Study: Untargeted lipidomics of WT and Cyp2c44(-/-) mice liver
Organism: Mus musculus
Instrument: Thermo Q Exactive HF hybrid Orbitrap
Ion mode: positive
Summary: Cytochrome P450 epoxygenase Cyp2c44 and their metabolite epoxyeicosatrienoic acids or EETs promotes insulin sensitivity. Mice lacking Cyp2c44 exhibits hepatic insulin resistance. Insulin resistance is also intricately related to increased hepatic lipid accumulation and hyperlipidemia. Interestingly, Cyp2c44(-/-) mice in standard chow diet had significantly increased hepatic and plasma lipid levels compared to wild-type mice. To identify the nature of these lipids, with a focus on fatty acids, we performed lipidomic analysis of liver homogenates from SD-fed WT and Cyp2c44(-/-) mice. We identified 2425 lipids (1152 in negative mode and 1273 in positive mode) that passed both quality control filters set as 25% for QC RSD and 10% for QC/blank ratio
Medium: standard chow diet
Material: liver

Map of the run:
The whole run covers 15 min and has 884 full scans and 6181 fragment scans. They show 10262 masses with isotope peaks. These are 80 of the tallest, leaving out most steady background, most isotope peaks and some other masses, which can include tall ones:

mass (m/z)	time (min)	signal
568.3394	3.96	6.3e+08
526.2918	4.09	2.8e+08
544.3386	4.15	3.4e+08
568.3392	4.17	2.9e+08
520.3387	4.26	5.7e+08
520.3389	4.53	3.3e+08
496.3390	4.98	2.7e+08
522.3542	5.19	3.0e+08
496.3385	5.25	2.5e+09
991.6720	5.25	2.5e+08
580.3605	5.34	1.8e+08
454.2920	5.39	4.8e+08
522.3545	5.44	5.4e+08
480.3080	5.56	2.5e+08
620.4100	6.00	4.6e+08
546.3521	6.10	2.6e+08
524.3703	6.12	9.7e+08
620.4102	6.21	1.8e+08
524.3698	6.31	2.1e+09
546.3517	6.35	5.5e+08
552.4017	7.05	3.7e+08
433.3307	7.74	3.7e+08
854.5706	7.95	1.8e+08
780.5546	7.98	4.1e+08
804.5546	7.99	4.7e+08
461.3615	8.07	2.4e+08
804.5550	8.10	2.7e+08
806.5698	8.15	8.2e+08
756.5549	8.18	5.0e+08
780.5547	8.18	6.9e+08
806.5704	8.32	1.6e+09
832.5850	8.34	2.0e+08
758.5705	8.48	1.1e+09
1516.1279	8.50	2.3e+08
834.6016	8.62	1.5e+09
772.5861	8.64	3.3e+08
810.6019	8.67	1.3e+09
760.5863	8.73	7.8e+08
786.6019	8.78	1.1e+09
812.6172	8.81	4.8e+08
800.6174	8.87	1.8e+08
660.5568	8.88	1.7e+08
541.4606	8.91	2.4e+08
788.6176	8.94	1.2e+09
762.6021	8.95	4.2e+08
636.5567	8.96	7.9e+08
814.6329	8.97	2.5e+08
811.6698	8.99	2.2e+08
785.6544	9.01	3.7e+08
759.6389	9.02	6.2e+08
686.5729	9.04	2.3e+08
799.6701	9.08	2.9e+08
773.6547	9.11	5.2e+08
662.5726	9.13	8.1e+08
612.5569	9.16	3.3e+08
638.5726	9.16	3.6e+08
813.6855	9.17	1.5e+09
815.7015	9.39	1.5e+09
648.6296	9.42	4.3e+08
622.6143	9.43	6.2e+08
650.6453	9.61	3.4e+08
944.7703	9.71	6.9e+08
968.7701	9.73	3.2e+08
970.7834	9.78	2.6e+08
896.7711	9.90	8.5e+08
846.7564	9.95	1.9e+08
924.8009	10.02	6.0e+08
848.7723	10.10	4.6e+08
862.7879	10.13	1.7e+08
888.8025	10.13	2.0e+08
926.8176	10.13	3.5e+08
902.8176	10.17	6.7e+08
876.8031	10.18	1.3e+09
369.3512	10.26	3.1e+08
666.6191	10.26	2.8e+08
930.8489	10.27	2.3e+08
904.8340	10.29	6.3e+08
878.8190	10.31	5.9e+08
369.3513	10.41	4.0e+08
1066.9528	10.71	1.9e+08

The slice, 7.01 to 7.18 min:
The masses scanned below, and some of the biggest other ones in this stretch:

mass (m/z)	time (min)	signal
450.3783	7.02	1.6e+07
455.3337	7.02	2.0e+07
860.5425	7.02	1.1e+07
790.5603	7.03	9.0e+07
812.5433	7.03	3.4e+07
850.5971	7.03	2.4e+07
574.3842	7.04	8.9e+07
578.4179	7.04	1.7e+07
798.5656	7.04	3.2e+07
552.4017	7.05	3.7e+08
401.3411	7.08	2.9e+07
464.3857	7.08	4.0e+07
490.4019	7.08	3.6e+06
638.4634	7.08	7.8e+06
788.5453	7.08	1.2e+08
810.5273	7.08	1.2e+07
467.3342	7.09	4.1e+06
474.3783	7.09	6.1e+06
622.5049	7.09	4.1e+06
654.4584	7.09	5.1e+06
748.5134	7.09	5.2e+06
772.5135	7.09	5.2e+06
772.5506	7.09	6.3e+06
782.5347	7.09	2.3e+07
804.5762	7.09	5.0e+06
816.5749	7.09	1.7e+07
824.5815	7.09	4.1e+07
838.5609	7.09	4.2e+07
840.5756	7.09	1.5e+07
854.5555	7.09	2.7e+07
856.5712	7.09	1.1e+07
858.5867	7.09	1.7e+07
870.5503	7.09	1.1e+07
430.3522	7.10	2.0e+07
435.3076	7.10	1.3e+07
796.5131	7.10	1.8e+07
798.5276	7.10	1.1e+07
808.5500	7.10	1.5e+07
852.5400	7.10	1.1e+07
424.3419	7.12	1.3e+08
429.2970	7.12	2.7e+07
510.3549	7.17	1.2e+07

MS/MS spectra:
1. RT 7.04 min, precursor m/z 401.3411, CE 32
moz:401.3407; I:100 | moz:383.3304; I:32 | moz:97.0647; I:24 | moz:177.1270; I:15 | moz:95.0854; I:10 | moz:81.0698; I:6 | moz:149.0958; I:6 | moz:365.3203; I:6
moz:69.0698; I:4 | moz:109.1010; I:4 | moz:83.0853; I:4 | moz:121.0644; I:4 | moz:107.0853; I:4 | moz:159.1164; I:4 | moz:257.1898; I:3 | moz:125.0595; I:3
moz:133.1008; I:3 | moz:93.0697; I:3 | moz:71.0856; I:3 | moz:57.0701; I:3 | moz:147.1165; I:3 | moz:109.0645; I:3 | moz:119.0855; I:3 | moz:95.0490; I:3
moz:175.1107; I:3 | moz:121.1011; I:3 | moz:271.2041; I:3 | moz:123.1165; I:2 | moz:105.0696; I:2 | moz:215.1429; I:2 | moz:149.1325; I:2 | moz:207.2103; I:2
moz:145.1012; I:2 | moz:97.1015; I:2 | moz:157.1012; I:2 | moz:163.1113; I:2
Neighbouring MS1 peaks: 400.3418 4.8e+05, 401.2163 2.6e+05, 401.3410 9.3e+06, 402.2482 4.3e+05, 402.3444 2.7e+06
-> [M+H]+ of C27H44O2; best candidate, uncertain: 7-alpha-hydroxy-4-cholesten-3-one, CC(C)CCCC(C)C1CCC2C3C(O)CC4=CC(=O)CCC4(C)C3CCC12C. Class: Steroids and steroid derivatives.
Peaks:
57.0701 C4H9+
69.0698 C5H9+
71.0856 C5H11+
81.0698 C6H9+
83.0853 C6H11+
93.0697 C7H9+
95.0490 C6H7O+
95.0854 C7H11+
97.0647 C6H9O+
97.1015 C7H13+
105.0696 C8H9+
107.0853 C8H11+
109.0645 C7H9O+
109.1010 C8H13+
119.0855 C9H11+
121.0644 C8H9O+
125.0595 C7H9O2+
133.1008 C10H13+
145.1012 C11H13+
147.1165 C11H15+
149.0958 C10H13O+
149.1325 C11H17+
157.1012 C12H13+
159.1164 C12H15+
163.1113 C11H15O+
175.1107 C12H15O+
177.1270 C12H17O+
207.2103 C15H27+ (loss of C12H18O2)
215.1429 C15H19O+ (loss of C12H26O)
257.1898 C18H25O+ (loss of C9H20O)
271.2041 C19H27O+ (loss of C8H18O)
365.3203 C27H41+ (loss of 2 H2O)
383.3304 C27H43O+ (loss of H2O)
401.3407 precursor
Chance of each structure for C27H44O2 [M+H]+:
7-alpha-hydroxy-4-cholesten-3-one, CC(C)CCCC(C)C1CCC2C3C(O)CC4=CC(=O)CCC4(C)C3CCC12C 0.52
CC(C)CCCC(C)C1CC(O)C2C3CC=C4CC(=O)CCC4(C)C3CCC12C 0.08
CC(C)CCCC(C)C1CCC2C3CC(O)C4=CC(=O)CCC4(C)C3CCC12C 0.06
CC(C)CCCC(C)C1CCC2C3CCC4=CC(=O)CCC4(C)C3C(O)CC12C 0.05
CC(C)CCCC(C)C1CCC2C3CCC4=CC(=O)CC(O)C4(C)C3CCC12C 0.04
other 0.25

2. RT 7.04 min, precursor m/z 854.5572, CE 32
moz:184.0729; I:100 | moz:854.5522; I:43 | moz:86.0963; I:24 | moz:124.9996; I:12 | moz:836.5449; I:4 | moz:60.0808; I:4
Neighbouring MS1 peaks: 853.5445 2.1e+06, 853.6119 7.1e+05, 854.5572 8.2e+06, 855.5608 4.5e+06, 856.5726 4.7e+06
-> Tentatively the lipid PC 38:6;O3 (C46H80NO11P, [M+H]+).
Peaks:
60.0808 C3H10N+
86.0963 C5H12N+
124.9996 C2H6O4P+
184.0729 C5H15NO4P+
836.5449 C46H79NO10P+ (loss of H2O)
854.5522 precursor

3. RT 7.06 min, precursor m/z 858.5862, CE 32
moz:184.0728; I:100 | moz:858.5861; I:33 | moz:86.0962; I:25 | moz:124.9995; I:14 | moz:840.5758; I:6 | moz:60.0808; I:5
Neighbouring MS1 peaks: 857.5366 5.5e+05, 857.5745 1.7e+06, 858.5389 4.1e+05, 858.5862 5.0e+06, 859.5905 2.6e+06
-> C46H85NO11P+; most likely C46H84NO11P as [M+H]+. No structure assigned. Class: Glycerophospholipids.
Peaks:
60.0808 C3H10N+
86.0962 C5H12N+
124.9995 C2H6O4P+
184.0728 C5H15NO4P+
840.5758 C46H83NO10P+ (loss of H2O)
858.5861 precursor
Chance of each structure for C46H84NO11P [M+H]+:
CCC=CCC(C=CC1C2CC(OO2)C1CC=CCCCC(=O)OC(COCCCCCCCCCCCCCCCCCC)COP(=O)([O-])OCC[N+](C)(C)C)OO 0.05
CCCCCCCCCCCCCCCCCC(=O)OCC(COP(=O)([O-])OCC[N+](C)(C)C)OC(=O)CCCC=CCC1C(O)CC(=O)C1C=CC(O)CCCCC 0.04
other 0.91

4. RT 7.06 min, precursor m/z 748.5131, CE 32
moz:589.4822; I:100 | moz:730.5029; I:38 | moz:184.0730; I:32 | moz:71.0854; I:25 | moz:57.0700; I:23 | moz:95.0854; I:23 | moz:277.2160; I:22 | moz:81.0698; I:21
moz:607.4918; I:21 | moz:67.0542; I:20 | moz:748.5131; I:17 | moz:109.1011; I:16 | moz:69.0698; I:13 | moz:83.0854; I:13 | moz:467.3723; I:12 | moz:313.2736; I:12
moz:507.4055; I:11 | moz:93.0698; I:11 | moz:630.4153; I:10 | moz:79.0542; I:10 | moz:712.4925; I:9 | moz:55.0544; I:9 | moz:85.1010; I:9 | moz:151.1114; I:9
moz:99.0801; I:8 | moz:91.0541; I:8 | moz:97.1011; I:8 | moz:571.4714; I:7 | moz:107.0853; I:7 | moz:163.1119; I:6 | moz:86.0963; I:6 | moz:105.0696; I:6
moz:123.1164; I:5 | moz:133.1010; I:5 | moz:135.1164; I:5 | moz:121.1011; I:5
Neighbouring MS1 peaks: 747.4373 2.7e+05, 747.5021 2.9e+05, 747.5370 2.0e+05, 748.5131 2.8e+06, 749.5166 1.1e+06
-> Tentative composition C39H75NO10P+. This scan alone may not settle the call.
Peaks:
55.0544 C4H7+
57.0700 C4H9+
67.0542 C5H7+
69.0698 C5H9+
71.0854 C5H11+
79.0542 C6H7+
81.0698 C6H9+
83.0854 C6H11+
85.1010 C6H13+
86.0963 C5H12N+
91.0541 C7H7+
93.0698 C7H9+
95.0854 C7H11+
97.1011 C7H13+
99.0801 C6H11O+
105.0696 C8H9+
107.0853 C8H11+
109.1011 C8H13+
133.1010 C10H13+
135.1164 C10H15+
151.1114 C10H15O+
163.1119 C11H15O+
184.0730 C5H15NO4P+
277.2160 C18H29O2+
313.2736 C19H37O3+
467.3723 C28H51O5+
507.4055 C31H55O5+
571.4714 C37H63O4+
589.4822 C37H65O5+
607.4918 C37H67O6+ (loss of C2H8NO4P)
630.4153 C33H61NO8P+ (loss of C6H14O2)
712.4925 C39H71NO8P+ (loss of 2 H2O)
730.5029 C39H73NO9P+ (loss of H2O)
748.5131 precursor

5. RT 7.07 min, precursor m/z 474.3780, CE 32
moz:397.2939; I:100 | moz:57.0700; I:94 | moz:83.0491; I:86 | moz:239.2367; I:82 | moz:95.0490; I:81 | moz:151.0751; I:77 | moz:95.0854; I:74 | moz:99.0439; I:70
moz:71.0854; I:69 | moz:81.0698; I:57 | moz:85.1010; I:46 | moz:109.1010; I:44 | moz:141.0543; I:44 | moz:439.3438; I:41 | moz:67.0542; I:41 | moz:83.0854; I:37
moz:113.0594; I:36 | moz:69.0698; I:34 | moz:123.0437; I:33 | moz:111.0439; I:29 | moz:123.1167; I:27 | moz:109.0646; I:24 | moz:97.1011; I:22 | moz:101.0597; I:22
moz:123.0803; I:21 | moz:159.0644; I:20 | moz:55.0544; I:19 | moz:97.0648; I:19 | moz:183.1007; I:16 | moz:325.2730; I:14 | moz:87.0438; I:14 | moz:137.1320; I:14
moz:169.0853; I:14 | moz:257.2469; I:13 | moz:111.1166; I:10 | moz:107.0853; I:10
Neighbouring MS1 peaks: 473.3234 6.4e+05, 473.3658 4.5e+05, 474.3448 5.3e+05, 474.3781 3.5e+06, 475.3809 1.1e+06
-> C26H52NO6+; most likely C26H48O6 as [M+NH4]+. No structure assigned.
Peaks:
55.0544 C4H7+
57.0700 C4H9+
67.0542 C5H7+
69.0698 C5H9+
71.0854 C5H11+
81.0698 C6H9+
83.0491 C5H7O+
83.0854 C6H11+
85.1010 C6H13+
87.0438 C4H7O2+
95.0490 C6H7O+
95.0854 C7H11+
97.0648 C6H9O+
97.1011 C7H13+
99.0439 C5H7O2+
101.0597 C5H9O2+
107.0853 C8H11+
109.0646 C7H9O+
109.1010 C8H13+
111.0439 C6H7O2+
111.1166 C8H15+
113.0594 C6H9O2+
123.0437 C7H7O2+
137.1320 C10H17+
141.0543 C7H9O3+
151.0751 C9H11O2+
159.0644 C7H11O4+
169.0853 C9H13O3+
183.1007 C10H15O3+
239.2367 C16H31O+
257.2469 C16H33O2+
325.2730 C20H37O3+ (loss of C6H15NO3)
397.2939 C23H41O5+
439.3438 C26H47O5+ (loss of H2O + NH3)

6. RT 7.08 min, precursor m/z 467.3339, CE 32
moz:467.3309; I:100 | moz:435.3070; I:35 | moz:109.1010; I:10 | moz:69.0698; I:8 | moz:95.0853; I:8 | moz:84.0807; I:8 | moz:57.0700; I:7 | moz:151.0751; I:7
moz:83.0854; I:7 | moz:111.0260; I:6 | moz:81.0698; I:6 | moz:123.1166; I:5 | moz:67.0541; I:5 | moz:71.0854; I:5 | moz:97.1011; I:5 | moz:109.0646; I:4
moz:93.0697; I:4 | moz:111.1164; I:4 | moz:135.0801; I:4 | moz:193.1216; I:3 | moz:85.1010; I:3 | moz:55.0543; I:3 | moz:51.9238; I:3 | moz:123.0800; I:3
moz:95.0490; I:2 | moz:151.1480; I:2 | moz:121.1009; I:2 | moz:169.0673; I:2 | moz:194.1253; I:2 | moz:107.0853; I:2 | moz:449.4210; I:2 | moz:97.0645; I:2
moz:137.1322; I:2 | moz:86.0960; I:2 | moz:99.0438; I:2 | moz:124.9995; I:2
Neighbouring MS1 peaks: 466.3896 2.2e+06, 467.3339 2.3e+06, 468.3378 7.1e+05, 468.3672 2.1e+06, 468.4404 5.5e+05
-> Precursor loses CH4O to 435.3070. By mass alone: 151.1480 C11H19+, 137.1322 C10H17+, 111.1164 C8H15+, 109.1010 C8H13+, 107.0853 C8H11+, 97.1011 C7H13+, 95.0853 C7H11+, 93.0697 C7H9+, 86.0960 C5H12N+, 85.1010 C6H13+, 84.0807 C5H10N+, 83.0854 C6H11+, 81.0698 C6H9+, 71.0854 C5H11+, 69.0698 C5H9+, 67.0541 C5H7+, 57.0700 C4H9+, 55.0543 C4H7+.

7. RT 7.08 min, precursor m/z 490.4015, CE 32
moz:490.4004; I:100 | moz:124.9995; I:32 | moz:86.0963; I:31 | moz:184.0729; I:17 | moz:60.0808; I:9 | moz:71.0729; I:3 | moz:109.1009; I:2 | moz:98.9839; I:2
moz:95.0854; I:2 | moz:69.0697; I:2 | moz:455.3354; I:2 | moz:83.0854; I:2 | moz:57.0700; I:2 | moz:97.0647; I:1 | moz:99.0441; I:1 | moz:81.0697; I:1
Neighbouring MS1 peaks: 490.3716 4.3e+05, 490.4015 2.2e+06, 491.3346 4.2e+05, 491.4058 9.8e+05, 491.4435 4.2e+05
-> Tentative composition C27H57NO4P+.
Peaks:
57.0700 C4H9+
60.0808 C3H10N+
69.0697 C5H9+
81.0697 C6H9+
83.0854 C6H11+
86.0963 C5H12N+
95.0854 C7H11+
97.0647 C6H9O+
98.9839 H4O4P+
109.1009 C8H13+
124.9995 C2H6O4P+
184.0729 C5H15NO4P+
490.4004 precursor
Chance of each structure for C27H57NO4P [M]+:
CCCCCCCCCCCC=CCCCCCCCCCOP(=O)(O)OCC[N+](C)(C)C 0.14
other 0.86

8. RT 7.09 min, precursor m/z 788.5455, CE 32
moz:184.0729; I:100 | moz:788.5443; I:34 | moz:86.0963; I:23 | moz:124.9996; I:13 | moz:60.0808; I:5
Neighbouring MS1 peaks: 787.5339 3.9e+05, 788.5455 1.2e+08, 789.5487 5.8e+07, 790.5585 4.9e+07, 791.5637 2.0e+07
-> Likely the lipid PS 36:2 (C42H78NO10P, [M+H]+).
Peaks:
60.0808 C3H10N+
86.0963 C5H12N+
124.9996 C2H6O4P+
184.0729 C5H15NO4P+
788.5443 precursor

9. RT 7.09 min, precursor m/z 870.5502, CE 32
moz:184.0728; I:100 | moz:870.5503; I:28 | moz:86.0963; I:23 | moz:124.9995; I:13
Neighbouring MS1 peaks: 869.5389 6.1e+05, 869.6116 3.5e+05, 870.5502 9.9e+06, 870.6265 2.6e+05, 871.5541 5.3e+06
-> Tentative composition C46H81NO12P+. Class: Glycerophospholipids.
Peaks:
86.0963 C5H12N+
124.9995 C2H6O4P+
184.0728 C5H15NO4P+
870.5503 precursor
Chance of each structure:
CCCCCC(O)C=CC1C(=O)CC(O)C1CCCCCCC(=O)OC(COC(=O)CCCCCCCCc1oc(CCC)c(C)c1C)COP(=O)(O)OCC[N+](C)(C)C as [M+H]+ 0.15
CCCCCC(O)C=CC1C(=O)CC(O)C1CCCCCCC(=O)OCC(COP(=O)(O)OCC[N+](C)(C)C)OC(=O)CCCCCCCCc1oc(CCC)c(C)c1C as [M+H]+ 0.08
CCC=CCC(C=CC1C2CC(OO2)C1CC=CCCCC(=O)OC(COC(=O)CCCCCCCC=CCCCCCCCC)COP(=O)([O-])OCC[N+](C)(C)C)OO as [M+H]+ 0.03
other 0.74

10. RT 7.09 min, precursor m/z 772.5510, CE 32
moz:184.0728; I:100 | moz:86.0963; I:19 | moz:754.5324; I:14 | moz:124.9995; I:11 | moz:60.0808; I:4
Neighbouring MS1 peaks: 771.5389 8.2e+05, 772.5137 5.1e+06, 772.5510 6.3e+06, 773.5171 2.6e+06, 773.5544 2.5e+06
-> Likely the lipid PC 34:3;O (C42H78NO9P, [M+H]+).
Peaks:
60.0808 C3H10N+
86.0963 C5H12N+
124.9995 C2H6O4P+
184.0728 C5H15NO4P+
754.5324 C42H77NO8P+ (loss of H2O)

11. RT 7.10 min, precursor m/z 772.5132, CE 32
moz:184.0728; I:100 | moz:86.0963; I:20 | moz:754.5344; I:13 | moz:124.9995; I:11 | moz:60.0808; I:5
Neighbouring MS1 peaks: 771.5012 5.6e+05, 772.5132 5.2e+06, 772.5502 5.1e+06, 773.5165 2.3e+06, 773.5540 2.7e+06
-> Tentative composition C41H75NO10P+. Class: Glycerophospholipids. The spectrum may be mixed.
Peaks:
60.0808 C3H10N+
86.0963 C5H12N+
124.9995 C2H6O4P+
184.0728 C5H15NO4P+

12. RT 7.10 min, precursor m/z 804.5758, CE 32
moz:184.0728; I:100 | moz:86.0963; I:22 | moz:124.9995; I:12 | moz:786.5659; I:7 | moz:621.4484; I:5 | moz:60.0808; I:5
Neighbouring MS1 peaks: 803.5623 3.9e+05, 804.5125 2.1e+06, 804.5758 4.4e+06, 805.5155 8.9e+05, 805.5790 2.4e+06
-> Tentative composition C43H83NO10P+.
Peaks:
60.0808 C3H10N+
86.0963 C5H12N+
124.9995 C2H6O4P+
184.0728 C5H15NO4P+
621.4484 C33H66O8P+ (loss of C10H17NO2)
786.5659 C43H81NO9P+ (loss of H2O)

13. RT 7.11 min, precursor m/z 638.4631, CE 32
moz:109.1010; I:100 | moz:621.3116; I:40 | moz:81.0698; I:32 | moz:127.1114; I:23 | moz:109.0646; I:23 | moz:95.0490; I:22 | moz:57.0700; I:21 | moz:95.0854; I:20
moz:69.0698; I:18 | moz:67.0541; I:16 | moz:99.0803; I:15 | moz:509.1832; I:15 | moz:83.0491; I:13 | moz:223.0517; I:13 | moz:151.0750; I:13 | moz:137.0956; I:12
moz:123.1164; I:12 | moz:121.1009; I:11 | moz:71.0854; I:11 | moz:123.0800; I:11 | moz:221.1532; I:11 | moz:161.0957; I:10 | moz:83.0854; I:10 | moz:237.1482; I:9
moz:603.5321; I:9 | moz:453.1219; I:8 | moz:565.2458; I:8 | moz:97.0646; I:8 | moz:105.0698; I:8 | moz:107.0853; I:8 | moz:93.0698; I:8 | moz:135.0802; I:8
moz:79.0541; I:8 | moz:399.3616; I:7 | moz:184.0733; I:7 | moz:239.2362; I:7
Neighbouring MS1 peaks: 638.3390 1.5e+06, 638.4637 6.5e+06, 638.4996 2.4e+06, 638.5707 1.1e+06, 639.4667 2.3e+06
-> C36H64NO8+; most likely C36H60O8 as [M+NH4]+. No structure assigned.
Peaks:
57.0700 C4H9+
67.0541 C5H7+
69.0698 C5H9+
71.0854 C5H11+
79.0541 C6H7+
81.0698 C6H9+
83.0491 C5H7O+
83.0854 C6H11+
93.0698 C7H9+
95.0490 C6H7O+
95.0854 C7H11+
97.0646 C6H9O+
99.0803 C6H11O+
105.0698 C8H9+
107.0853 C8H11+
109.0646 C7H9O+
109.1010 C8H13+
127.1114 C8H15O+
135.0802 C9H11O+
137.0956 C9H13O+
151.0750 C9H11O2+
161.0957 C11H13O+
221.1532 C14H21O2+
237.1482 C14H21O3+
239.2362 C16H31O+
399.3616 C28H47O+

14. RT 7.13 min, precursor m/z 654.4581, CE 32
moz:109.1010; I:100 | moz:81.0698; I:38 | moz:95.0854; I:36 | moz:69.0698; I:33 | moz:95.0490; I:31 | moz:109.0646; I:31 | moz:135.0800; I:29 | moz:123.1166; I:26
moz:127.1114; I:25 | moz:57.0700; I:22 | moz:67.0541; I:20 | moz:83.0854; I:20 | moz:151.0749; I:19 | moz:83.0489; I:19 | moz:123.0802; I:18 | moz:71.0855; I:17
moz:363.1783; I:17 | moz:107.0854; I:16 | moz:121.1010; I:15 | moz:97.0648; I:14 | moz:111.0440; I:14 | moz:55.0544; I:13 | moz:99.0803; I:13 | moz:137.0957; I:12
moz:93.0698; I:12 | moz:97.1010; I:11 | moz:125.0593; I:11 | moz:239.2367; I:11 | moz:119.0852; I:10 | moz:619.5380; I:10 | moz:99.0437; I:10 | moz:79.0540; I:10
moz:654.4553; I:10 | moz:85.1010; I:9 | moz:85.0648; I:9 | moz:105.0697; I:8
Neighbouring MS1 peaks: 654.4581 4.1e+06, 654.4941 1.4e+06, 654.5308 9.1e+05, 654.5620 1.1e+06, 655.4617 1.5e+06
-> Tentative composition C36H64NO9+.
Peaks:
55.0544 C4H7+
57.0700 C4H9+
67.0541 C5H7+
69.0698 C5H9+
71.0855 C5H11+
79.0540 C6H7+
81.0698 C6H9+
83.0489 C5H7O+
83.0854 C6H11+
85.0648 C5H9O+
85.1010 C6H13+
93.0698 C7H9+
95.0490 C6H7O+
95.0854 C7H11+
97.0648 C6H9O+
97.1010 C7H13+
99.0437 C5H7O2+
99.0803 C6H11O+
105.0697 C8H9+
107.0854 C8H11+
109.0646 C7H9O+
109.1010 C8H13+
111.0440 C6H7O2+
119.0852 C9H11+
125.0593 C7H9O2+
127.1114 C8H15O+
135.0800 C9H11O+
137.0957 C9H13O+
151.0749 C9H11O2+
239.2367 C16H31O+
654.4553 precursor

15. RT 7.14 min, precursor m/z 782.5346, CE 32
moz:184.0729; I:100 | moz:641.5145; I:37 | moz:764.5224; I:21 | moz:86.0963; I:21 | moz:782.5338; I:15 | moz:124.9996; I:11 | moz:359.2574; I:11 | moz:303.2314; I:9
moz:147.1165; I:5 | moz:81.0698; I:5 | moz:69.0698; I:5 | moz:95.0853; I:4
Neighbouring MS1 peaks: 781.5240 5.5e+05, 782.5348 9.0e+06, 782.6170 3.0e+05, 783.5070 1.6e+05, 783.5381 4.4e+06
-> Tentative composition C43H77NO9P+. Class: Glycerophospholipids. This scan alone may not settle the call.
Peaks:
69.0698 C5H9+
81.0698 C6H9+
86.0963 C5H12N+
95.0853 C7H11+
124.9996 C2H6O4P+
147.1165 C11H15+
184.0729 C5H15NO4P+
303.2314 C20H31O2+
359.2574 C23H35O3+
641.5145 C41H69O5+ (loss of C2H8NO4P)
764.5224 C43H75NO8P+ (loss of H2O)
782.5338 precursor

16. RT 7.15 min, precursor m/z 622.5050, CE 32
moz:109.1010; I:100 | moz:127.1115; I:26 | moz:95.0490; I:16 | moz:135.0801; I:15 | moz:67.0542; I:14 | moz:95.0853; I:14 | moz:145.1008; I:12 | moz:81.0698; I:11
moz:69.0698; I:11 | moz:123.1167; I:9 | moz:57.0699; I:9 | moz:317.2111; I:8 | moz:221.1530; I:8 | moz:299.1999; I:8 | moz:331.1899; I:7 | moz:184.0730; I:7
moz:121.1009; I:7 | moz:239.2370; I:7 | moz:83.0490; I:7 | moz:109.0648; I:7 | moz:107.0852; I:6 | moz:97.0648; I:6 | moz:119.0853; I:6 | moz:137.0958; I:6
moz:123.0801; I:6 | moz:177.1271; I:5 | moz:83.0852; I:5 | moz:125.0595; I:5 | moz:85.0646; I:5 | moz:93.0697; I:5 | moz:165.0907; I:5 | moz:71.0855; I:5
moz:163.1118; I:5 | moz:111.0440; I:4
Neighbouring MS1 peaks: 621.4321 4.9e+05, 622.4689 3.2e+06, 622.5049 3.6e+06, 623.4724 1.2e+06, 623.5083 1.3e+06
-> Tentative composition C37H68NO6+. Another ion of the same compound would help confirm this. The spectrum may be mixed.
Peaks:
57.0699 C4H9+
67.0542 C5H7+
69.0698 C5H9+
71.0855 C5H11+
81.0698 C6H9+
83.0490 C5H7O+
83.0852 C6H11+
85.0646 C5H9O+
93.0697 C7H9+
95.0490 C6H7O+
95.0853 C7H11+
97.0648 C6H9O+
107.0852 C8H11+
109.0648 C7H9O+
109.1010 C8H13+
111.0440 C6H7O2+
119.0853 C9H11+
125.0595 C7H9O2+
127.1115 C8H15O+
135.0801 C9H11O+
137.0958 C9H13O+
145.1008 C11H13+
163.1118 C11H15O+
165.0907 C10H13O2+
177.1271 C12H17O+
221.1530 C14H21O2+
239.2370 C16H31O+
299.1999 C20H27O2+
317.2111 C20H29O3+
331.1899 C20H27O4+

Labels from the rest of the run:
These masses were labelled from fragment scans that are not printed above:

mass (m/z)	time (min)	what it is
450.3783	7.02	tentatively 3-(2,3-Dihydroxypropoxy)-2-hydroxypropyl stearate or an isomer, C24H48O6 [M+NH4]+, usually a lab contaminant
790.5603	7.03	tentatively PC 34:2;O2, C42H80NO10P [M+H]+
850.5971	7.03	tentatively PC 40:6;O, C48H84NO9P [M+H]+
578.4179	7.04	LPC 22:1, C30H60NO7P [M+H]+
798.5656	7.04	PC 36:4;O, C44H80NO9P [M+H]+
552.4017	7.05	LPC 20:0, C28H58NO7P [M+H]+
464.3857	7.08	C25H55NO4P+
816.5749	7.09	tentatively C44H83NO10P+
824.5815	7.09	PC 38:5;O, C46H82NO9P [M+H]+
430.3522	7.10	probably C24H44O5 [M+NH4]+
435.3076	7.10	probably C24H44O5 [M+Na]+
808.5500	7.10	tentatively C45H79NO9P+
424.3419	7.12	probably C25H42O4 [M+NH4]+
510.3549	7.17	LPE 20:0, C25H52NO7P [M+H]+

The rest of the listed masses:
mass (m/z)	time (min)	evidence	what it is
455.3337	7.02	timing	probably [M+Na]+ of the molecule that gives 450.3783 (C24H48O6), usually a lab contaminant
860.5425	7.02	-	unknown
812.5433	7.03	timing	probably [M+Na]+ of the molecule that gives 790.5603 (tentatively PC 34:2;O2)
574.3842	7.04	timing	probably [M+Na]+ of the molecule that gives 552.4017 (LPC 20:0)
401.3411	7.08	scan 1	tentatively 7-alpha-hydroxy-4-cholesten-3-one, C27H44O2 [M+H]+
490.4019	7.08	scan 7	tentatively C27H57NO4P+
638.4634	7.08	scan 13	probably C36H60O8 [M+NH4]+
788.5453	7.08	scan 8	likely PS 36:2, C42H78NO10P [M+H]+
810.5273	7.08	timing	probably [M+Na]+ of the molecule that gives 788.5453 (likely PS 36:2)
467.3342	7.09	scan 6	unknown
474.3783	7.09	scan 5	probably C26H48O6 [M+NH4]+
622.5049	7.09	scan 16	tentatively C37H68NO6+ (the spectrum may be mixed)
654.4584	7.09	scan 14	tentatively C36H64NO9+
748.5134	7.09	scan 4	tentatively C39H75NO10P+
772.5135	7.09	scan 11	tentatively C41H75NO10P+ (the spectrum may be mixed)
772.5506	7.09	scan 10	likely PC 34:3;O, C42H78NO9P [M+H]+
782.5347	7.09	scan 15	tentatively C43H77NO9P+
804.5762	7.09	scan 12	tentatively C43H83NO10P+
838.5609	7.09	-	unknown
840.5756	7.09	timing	probably [M+H-H2O]+ of the molecule that gives 858.5867 (C46H84NO11P)
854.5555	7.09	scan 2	tentatively PC 38:6;O3, C46H80NO11P [M+H]+
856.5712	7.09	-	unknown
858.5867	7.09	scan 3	probably C46H84NO11P [M+H]+
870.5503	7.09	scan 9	tentatively C46H81NO12P+
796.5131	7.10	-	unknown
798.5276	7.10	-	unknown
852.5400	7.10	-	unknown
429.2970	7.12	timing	probably [M+Na]+ of the molecule that gives 424.3419 (C25H42O4)

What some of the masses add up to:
- At 7.02 min, 2 masses probably come from one molecule, tentatively 3-(2,3-Dihydroxypropoxy)-2-hydroxypropyl stearate or an isomer (C24H48O6), usually a lab contaminant: 450.3783 [M+NH4]+ and 455.3337 [M+Na]+.
- At 7.03 min, 2 masses probably come from one molecule, tentatively PC 34:2;O2 (C42H80NO10P): 790.5603 [M+H]+ and 812.5433 [M+Na]+.
- At 7.05 min, 2 masses probably come from one molecule, LPC 20:0 (C28H58NO7P): 552.4017 [M+H]+ and 574.3842 [M+Na]+.
- At 7.08 min, 2 masses probably come from one molecule, likely PS 36:2 (C42H78NO10P): 788.5453 [M+H]+ and 810.5273 [M+Na]+.
- At 7.09 min, 2 masses probably come from one molecule, C46H84NO11P: 858.5867 [M+H]+ and 840.5756 [M+H-H2O]+.
- At 7.12 min, 2 masses probably come from one molecule, C25H42O4: 424.3419 [M+NH4]+ and 429.2970 [M+Na]+.